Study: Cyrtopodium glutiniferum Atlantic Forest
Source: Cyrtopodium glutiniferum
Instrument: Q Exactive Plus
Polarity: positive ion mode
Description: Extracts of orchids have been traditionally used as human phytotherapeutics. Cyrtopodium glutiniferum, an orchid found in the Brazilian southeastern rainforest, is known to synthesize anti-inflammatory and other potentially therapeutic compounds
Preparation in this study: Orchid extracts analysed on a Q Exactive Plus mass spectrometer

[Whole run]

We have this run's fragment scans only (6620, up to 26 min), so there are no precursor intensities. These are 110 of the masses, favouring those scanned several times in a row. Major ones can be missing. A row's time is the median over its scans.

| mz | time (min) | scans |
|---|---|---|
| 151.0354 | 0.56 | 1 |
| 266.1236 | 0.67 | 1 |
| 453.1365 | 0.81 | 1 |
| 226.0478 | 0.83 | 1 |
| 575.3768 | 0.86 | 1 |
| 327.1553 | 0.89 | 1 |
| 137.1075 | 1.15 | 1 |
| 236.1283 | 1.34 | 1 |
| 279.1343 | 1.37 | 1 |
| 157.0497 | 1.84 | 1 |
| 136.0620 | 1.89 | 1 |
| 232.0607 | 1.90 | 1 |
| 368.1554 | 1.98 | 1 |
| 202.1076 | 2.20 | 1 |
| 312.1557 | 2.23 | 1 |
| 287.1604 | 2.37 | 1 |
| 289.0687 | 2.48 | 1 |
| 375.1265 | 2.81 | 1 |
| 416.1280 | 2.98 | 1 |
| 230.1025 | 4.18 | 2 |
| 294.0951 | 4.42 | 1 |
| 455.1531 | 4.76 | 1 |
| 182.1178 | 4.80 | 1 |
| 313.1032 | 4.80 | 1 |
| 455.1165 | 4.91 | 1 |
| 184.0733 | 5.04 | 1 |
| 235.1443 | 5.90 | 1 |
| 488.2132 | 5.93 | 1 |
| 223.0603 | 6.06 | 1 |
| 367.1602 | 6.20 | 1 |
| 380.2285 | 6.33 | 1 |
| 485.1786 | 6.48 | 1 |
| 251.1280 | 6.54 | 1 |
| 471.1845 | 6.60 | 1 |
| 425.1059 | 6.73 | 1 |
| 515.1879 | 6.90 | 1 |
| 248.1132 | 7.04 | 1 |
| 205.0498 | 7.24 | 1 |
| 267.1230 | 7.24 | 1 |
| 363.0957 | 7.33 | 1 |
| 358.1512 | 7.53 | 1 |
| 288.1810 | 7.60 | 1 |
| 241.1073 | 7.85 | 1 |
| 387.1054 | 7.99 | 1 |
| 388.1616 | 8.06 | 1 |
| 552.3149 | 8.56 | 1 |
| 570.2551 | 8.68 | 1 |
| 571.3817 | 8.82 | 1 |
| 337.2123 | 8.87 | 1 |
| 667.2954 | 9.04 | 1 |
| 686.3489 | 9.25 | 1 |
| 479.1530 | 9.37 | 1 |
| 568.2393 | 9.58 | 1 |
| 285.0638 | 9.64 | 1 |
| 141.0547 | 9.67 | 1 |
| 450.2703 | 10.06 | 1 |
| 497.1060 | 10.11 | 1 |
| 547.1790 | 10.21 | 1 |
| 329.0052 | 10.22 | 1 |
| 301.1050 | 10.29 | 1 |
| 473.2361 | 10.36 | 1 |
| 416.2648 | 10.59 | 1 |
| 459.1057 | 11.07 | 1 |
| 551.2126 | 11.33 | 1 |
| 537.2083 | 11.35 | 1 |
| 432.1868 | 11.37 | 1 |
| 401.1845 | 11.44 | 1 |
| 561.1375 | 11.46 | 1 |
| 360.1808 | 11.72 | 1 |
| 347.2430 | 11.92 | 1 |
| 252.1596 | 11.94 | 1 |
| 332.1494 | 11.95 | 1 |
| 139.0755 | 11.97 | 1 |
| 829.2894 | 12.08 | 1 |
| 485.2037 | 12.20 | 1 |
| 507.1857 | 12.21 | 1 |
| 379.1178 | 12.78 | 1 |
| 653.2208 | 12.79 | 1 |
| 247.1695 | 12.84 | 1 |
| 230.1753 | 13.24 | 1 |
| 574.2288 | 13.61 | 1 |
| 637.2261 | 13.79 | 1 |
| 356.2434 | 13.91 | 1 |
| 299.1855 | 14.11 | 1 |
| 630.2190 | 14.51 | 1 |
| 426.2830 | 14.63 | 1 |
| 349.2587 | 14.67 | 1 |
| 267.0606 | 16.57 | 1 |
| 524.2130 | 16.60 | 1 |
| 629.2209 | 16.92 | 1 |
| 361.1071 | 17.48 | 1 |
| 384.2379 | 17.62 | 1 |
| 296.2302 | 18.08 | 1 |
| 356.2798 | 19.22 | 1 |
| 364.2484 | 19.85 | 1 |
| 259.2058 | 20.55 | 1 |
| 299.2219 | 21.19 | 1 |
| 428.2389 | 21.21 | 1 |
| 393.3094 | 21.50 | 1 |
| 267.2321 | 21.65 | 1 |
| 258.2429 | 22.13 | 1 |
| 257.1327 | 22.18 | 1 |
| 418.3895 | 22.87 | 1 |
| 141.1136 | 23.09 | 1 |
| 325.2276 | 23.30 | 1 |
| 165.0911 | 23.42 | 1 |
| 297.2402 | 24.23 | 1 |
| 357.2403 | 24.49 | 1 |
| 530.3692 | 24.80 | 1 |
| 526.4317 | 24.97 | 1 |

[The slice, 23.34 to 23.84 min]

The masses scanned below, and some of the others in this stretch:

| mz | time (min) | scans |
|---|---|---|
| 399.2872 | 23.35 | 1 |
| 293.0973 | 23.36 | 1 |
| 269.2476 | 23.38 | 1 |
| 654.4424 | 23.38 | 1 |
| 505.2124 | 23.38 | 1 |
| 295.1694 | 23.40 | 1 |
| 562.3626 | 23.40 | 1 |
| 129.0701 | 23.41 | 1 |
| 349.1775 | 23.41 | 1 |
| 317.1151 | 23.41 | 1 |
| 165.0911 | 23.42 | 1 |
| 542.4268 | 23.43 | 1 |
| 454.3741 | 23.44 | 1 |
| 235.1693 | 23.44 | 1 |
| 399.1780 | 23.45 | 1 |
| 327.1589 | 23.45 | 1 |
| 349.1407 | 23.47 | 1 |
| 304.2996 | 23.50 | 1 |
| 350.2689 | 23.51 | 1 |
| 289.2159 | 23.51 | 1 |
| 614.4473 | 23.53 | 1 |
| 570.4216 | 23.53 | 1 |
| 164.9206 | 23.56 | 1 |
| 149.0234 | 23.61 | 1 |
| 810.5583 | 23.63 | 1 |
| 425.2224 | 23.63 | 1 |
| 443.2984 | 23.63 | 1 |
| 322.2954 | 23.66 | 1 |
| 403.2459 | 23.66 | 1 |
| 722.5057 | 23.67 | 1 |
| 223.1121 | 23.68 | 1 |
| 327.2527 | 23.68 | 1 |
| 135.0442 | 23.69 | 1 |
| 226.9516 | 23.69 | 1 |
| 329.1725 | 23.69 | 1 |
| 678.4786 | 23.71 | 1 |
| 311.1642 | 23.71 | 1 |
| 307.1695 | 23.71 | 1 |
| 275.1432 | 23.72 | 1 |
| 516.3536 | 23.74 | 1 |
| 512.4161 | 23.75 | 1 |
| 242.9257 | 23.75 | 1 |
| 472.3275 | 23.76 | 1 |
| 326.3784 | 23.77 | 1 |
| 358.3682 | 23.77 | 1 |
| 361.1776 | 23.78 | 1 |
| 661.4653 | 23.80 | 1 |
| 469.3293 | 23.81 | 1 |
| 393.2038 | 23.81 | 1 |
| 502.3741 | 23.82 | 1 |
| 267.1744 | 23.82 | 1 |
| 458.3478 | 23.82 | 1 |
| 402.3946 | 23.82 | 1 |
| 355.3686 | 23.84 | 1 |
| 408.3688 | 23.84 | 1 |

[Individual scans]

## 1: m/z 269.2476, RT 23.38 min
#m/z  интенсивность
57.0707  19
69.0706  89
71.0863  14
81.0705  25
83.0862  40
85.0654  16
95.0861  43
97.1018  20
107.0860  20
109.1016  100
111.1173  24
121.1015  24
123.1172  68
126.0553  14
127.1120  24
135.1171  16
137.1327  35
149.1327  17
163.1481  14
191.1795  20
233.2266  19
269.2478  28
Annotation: C17H33O2+; most likely C17H32O2 as [M+H]+. No structure assigned. Confidence 0.86.
Candidates for C17H32O2 [M+H]+, with the chance of each: CC(O)CC1C(C)(O)CCC2C(C)(C)CCCC21C: 0.16; not listed: 0.84
Peak assignments: 57.0707: C4H9+; 69.0706: C5H9+; 71.0863: C5H11+; 81.0705: C6H9+; 83.0862: C6H11+; 85.0654: C5H9O+; 95.0861: C7H11+; 97.1018: C7H13+; 107.0860: C8H11+; 109.1016: C8H13+; 111.1173: C8H15+; 121.1015: C9H13+; 123.1172: C9H15+; 127.1120: C8H15O+; 135.1171: C10H15+; 137.1327: C10H17+; 191.1795: C14H23+; 233.2266: C17H29+ (2 H2O lost); 269.2478: C17H33O2+ precursor

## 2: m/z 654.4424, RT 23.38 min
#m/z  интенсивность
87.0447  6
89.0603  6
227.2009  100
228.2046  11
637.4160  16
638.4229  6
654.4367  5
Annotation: C32H64NO12+; most likely C32H60O12 as [M+NH4]+. No structure assigned. Confidence 0.88.
Candidates for C32H60O12 [M+NH4]+, with the chance of each: CCCCCCCCCCCC(=O)OCCOCCOCCOCCOCCOCCOCCOC(=O)CCCCC(=O)O: 0.10; CCCCCCCCCCCC(=O)OCCOCCOCCOCCOCCOCCOCCOC1COC2C(O)COC12 (in silico): 0.03; not listed: 0.87
Peak assignments: 87.0447: C4H7O2+; 89.0603: C4H9O2+; 227.2009: C14H27O2+

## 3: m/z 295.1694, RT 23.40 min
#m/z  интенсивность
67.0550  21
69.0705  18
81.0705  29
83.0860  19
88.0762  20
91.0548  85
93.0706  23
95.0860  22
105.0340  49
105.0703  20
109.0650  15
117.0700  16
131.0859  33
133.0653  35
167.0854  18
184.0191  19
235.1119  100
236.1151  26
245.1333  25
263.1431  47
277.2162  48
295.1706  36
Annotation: Ion formula probably C20H23O2+. Confidence 0.78.
Peak assignments: 67.0550: C5H7+; 69.0705: C5H9+; 81.0705: C6H9+; 83.0860: C6H11+; 91.0548: C7H7+; 93.0706: C7H9+; 95.0860: C7H11+; 105.0340: C7H5O+; 105.0703: C8H9+; 109.0650: C7H9O+; 117.0700: C9H9+; 131.0859: C10H11+; 133.0653: C9H9O+; 167.0854: C13H11+; 235.1119: C17H15O+ (C3H8O lost); 245.1333: C19H17+; 295.1706: C20H23O2+ precursor

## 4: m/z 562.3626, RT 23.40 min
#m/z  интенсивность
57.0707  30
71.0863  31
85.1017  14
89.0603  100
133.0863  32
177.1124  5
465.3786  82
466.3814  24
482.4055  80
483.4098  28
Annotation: Tentatively CCCCCCCCCCCCCOCCOCCOCCOCCOCCOCCOS(=O)(=O)O or a related isomer (C25H52O10S, [M+NH4]+).

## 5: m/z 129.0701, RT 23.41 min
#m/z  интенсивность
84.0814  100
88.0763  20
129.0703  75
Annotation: Not annotated.

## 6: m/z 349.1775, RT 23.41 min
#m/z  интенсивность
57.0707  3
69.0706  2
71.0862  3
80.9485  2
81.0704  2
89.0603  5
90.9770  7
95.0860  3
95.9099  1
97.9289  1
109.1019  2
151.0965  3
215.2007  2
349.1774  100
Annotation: Low-mass fragments fit 109.1019 C8H13+, 95.0860 C7H11+, 89.0603 C4H9O2+, 81.0704 C6H9+, 71.0862 C5H11+, 69.0706 C5H9+.

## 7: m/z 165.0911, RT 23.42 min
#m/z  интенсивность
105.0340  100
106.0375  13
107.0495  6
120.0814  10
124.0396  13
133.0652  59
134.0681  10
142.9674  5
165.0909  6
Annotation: C10H13O2+; most likely C10H12O2 as [M+H]+. No structure assigned. Confidence 0.83.
Peak assignments: 105.0340: C7H5O+ (C3H8O lost); 107.0495: C7H7O+ (C3H6O lost); 133.0652: C9H9O+ (CH4O lost); 165.0909: C10H13O2+ precursor

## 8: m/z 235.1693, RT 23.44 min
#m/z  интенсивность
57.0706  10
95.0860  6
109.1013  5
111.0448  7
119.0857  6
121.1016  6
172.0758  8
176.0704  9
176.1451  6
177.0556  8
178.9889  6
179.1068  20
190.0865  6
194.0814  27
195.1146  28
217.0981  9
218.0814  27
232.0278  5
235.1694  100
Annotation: Mass differences fit C4H8 to 179.1068. Low-mass fragments fit 121.1016 C9H13+, 119.0857 C9H11+, 111.0448 C6H7O2+, 109.1013 C8H13+, 95.0860 C7H11+.

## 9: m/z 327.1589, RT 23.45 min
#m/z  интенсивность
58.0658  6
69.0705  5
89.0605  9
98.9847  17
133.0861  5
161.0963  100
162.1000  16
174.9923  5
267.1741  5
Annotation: C20H23O4+; most likely C20H22O4 as [M+H]+. No structure assigned. Confidence 0.83.
Peak assignments: 69.0705: C5H9+; 161.0963: C11H13O+

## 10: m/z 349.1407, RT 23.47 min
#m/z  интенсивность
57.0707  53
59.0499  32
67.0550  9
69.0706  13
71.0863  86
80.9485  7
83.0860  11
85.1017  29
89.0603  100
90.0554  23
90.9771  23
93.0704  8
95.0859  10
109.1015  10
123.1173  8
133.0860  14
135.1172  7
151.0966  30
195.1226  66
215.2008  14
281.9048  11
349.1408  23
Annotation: Appears at about the same time as scan 9, and together they fit one molecule, C20H22O4, as [M+H]+ there and [M+Na]+ here. So this ion is probably C20H22NaO4+.
Peak assignments: 57.0707: C4H9+; 59.0499: C3H7O+; 67.0550: C5H7+; 69.0706: C5H9+; 71.0863: C5H11+; 83.0860: C6H11+; 85.1017: C6H13+; 93.0704: C7H9+; 95.0859: C7H11+; 109.1015: C8H13+; 123.1173: C9H15+; 135.1172: C10H15+; 151.0966: C6H15O4+; 349.1408: C20H22NaO4+ precursor

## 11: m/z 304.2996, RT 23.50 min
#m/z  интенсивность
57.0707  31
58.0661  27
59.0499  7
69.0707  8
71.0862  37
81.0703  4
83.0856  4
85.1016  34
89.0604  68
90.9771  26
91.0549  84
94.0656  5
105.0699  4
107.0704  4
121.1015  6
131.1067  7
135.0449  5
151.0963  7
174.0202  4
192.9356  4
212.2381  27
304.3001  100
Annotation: [M]+ of C21H38N; probably Benzododecinium, CCCCCCCCCCCC[N+](C)(C)Cc1ccccc1 or a near isomer. A better scan would help confirm this. Confidence 0.72.
Peak assignments: 57.0707: C4H9+; 58.0661: C3H8N+; 69.0707: C5H9+; 71.0862: C5H11+; 81.0703: C6H9+; 83.0856: C6H11+; 85.1016: C6H13+; 91.0549: C7H7+; 94.0656: C6H8N+; 105.0699: C8H9+; 121.1015: C9H13+; 212.2381: C14H30N+ (C7H8 lost); 304.3001: C21H38N+ precursor

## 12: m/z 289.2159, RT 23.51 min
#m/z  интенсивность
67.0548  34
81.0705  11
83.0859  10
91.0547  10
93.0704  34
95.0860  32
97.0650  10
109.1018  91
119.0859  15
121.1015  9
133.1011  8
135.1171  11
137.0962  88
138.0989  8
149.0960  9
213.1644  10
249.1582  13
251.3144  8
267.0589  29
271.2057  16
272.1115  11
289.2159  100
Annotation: Ion formula probably C19H29O2+. Confidence 0.87.
Peak assignments: 67.0548: C5H7+; 81.0705: C6H9+; 83.0859: C6H11+; 91.0547: C7H7+; 93.0704: C7H9+; 95.0860: C7H11+; 97.0650: C6H9O+; 109.1018: C8H13+; 119.0859: C9H11+; 121.1015: C9H13+; 133.1011: C10H13+; 135.1171: C10H15+; 137.0962: C9H13O+; 149.0960: C10H13O+; 213.1644: C16H21+ (C3H8O2 lost); 289.2159: C19H29O2+ precursor

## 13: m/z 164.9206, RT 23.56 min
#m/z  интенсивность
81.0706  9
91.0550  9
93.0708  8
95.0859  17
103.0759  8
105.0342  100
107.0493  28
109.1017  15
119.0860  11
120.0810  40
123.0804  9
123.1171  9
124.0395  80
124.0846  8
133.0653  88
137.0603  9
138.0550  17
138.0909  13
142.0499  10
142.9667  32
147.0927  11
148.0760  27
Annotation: Unknown.

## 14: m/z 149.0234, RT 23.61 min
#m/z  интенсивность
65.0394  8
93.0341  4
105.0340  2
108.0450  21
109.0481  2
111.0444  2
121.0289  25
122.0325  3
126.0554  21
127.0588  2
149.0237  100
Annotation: Composition C8H5O3+; not identified further. May be an in-source fragment.

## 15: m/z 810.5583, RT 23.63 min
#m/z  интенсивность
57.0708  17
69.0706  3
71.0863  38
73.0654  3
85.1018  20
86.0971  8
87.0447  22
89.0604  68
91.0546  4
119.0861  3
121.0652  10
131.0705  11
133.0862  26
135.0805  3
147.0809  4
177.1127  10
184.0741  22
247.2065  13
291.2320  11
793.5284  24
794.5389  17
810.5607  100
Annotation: Low-mass fragments fit 133.0862 C6H13O3+, 131.0705 C6H11O3+, 121.0652 C8H9O+, 119.0861 C9H11+, 91.0546 C7H7+, 89.0604 C4H9O2+, 87.0447 C4H7O2+, 86.0971 C5H12N+, 85.1018 C6H13+, 73.0654 C4H9O+.

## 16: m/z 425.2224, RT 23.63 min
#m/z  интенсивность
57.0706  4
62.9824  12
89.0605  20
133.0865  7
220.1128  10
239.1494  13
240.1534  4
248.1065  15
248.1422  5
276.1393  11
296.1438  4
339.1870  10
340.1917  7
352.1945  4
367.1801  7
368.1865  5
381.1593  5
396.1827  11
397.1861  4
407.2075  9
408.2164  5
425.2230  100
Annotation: Low-mass fragments fit 133.0865 C6H13O3+, 89.0605 C4H9O2+.

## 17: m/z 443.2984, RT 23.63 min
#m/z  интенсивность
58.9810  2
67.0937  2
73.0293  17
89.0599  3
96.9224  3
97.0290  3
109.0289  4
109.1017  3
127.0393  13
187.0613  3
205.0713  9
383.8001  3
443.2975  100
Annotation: C22H44NaO7+; most likely C22H44O7 as [M+Na]+. No structure assigned. Another ion of the same compound would help confirm this. Confidence 0.78.
Peak assignments: 73.0293: C3H5O2+; 89.0599: C4H9O2+; 97.0290: C5H5O2+; 109.0289: C6H5O2+; 109.1017: C8H13+; 127.0393: C6H7O3+; 187.0613: C8H11O5+; 205.0713: C8H13O6+; 443.2975: C22H44NaO7+ precursor

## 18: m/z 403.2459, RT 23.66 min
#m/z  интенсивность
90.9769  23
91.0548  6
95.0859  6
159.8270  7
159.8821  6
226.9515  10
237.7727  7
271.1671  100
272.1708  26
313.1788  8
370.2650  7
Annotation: Low-mass fragments fit 95.0859 C7H11+, 91.0548 C7H7+.

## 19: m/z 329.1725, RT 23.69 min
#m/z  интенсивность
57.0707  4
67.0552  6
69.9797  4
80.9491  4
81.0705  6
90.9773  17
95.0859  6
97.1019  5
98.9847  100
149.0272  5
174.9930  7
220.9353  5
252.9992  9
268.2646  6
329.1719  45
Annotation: Low-mass fragments fit 97.1019 C7H13+, 95.0859 C7H11+, 81.0705 C6H9+. Candidate ion formulas, none certain: C13H30O7P+ 0.46.

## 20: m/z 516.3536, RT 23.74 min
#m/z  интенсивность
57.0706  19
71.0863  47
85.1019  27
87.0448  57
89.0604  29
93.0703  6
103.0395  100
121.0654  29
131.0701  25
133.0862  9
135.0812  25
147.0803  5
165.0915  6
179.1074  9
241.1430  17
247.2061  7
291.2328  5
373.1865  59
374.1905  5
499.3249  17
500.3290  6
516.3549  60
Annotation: Tentatively CCCCCCCCCc1ccc(OCCOCCOCCOCCOCCOCC(=O)O)cc1 or a related isomer (C27H46O8, [M+NH4]+). Confidence 0.52.
Candidates for C27H46O8 [M+NH4]+, with the chance of each: CCCCCCCCCc1ccc(OCCOCCOCCOCCOCCOCC(=O)O)cc1: 0.42; CCC(C)CCC(CC)c1ccc(OCCOCCOCCOCCOCCOCC(=O)O)cc1: 0.08; not listed: 0.50
Peak assignments: 57.0706: C4H9+; 71.0863: C5H11+; 85.1019: C6H13+; 87.0448: C4H7O2+; 93.0703: C7H9+; 103.0395: C4H7O3+; 121.0654: C8H9O+; 131.0701: C6H11O3+; 135.0812: C9H11O+; 147.0803: C10H11O+; 165.0915: C10H13O2+; 179.1074: C11H15O2+; 247.2061: C17H27O+; 291.2328: C19H31O2+; 373.1865: C18H29O8+; 516.3549: C27H50NO8+ precursor

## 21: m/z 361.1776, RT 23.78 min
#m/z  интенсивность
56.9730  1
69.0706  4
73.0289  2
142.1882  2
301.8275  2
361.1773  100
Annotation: C22H26NaO3+; most likely C22H26O3 as [M+Na]+. No structure assigned. Another ion of the same compound would help confirm this. Confidence 0.80.
Peak assignments: 69.0706: C5H9+; 73.0289: C3H5O2+; 361.1773: C22H26NaO3+ precursor

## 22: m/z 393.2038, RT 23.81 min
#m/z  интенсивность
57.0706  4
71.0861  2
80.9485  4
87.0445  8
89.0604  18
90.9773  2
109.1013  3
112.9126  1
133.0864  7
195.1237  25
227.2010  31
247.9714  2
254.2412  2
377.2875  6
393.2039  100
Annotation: Candidate ion formulas, none certain: C18H34O7P+ 0.62. If right, neutral C18H33O7P, [M+H]+. Under C18H34O7P+: fragment formulas: 227.2010 C14H27O2+, 133.0864 C6H13O3+, 109.1013 C8H13+, 89.0604 C4H9O2+, 87.0445 C4H7O2+, 71.0861 C5H11+, 57.0706 C4H9+.

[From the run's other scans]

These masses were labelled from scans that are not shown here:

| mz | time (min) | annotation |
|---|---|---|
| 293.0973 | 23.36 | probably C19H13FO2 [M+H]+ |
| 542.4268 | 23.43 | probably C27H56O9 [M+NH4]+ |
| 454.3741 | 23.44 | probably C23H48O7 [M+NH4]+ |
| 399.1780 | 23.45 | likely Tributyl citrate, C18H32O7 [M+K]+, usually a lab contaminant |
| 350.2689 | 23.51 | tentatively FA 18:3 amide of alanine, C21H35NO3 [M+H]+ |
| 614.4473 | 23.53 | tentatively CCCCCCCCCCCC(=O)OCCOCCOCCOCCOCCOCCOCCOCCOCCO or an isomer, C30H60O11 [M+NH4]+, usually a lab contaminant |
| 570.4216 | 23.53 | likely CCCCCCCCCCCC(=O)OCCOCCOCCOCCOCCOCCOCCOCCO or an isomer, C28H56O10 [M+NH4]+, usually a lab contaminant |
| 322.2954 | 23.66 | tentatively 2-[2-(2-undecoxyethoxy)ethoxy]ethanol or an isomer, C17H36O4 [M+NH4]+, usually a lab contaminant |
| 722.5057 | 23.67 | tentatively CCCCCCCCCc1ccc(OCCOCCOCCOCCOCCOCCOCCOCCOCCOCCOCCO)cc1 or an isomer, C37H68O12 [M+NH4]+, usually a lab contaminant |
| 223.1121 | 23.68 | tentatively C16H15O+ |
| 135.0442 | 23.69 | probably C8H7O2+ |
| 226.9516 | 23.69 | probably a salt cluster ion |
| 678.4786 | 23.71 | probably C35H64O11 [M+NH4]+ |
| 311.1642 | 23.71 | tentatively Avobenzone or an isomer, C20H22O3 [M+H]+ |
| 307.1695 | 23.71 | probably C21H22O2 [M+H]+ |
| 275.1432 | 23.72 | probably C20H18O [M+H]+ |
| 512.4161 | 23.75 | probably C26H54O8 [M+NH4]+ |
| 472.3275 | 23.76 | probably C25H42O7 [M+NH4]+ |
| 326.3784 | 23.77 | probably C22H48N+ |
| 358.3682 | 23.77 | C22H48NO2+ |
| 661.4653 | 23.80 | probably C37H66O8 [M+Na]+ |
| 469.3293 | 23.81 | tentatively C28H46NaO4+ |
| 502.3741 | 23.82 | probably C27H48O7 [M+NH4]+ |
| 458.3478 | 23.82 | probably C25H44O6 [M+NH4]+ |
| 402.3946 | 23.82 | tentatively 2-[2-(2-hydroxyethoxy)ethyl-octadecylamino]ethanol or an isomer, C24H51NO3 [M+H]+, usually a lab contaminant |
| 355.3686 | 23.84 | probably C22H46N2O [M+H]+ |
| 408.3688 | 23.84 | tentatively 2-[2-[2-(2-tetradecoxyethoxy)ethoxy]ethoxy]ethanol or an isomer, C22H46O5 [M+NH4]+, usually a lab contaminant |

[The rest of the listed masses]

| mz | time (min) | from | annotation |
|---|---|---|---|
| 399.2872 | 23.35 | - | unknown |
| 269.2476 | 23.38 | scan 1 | probably C17H32O2 [M+H]+ |
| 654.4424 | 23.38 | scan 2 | probably C32H60O12 [M+NH4]+ |
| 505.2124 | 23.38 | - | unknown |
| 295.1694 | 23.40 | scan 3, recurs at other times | tentatively C20H23O2+ (perhaps background, or a peak's tail) |
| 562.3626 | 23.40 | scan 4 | tentatively CCCCCCCCCCCCCOCCOCCOCCOCCOCCOCCOS(=O)(=O)O or an isomer, C25H52O10S [M+NH4]+, usually a lab contaminant |
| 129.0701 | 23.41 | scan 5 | unknown |
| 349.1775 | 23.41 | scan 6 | unknown |
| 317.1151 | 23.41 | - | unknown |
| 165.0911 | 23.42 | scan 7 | probably C10H12O2 [M+H]+ |
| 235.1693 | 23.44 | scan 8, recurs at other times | unknown (perhaps background, or a peak's tail) |
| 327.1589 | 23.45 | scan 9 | probably C20H22O4 [M+H]+ |
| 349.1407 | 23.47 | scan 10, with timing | probably [M+Na]+ of the molecule that gives 327.1589 (C20H22O4) |
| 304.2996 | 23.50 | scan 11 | likely Benzododecinium or an isomer, C21H38N [M]+, usually a lab contaminant |
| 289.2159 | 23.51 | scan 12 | tentatively C19H29O2+ |
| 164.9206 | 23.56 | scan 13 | unknown |
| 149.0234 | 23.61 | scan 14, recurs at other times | probably C8H5O3+ (perhaps background, or a peak's tail) |
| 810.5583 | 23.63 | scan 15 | unknown |
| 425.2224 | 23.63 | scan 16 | unknown |
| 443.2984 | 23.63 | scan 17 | probably C22H44O7 [M+Na]+ |
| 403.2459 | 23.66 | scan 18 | unknown |
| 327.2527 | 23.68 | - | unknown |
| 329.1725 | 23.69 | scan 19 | unknown |
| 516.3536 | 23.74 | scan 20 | tentatively CCCCCCCCCc1ccc(OCCOCCOCCOCCOCCOCC(=O)O)cc1 or an isomer, C27H46O8 [M+NH4]+, usually a lab contaminant |
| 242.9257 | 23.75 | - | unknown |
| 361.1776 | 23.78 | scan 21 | probably C22H26O3 [M+Na]+ |
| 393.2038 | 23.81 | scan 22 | unknown |
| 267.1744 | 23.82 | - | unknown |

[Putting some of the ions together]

- At 23.45 min, 2 masses probably come from one molecule, C20H22O4: 327.1589 [M+H]+ and 349.1407 [M+Na]+.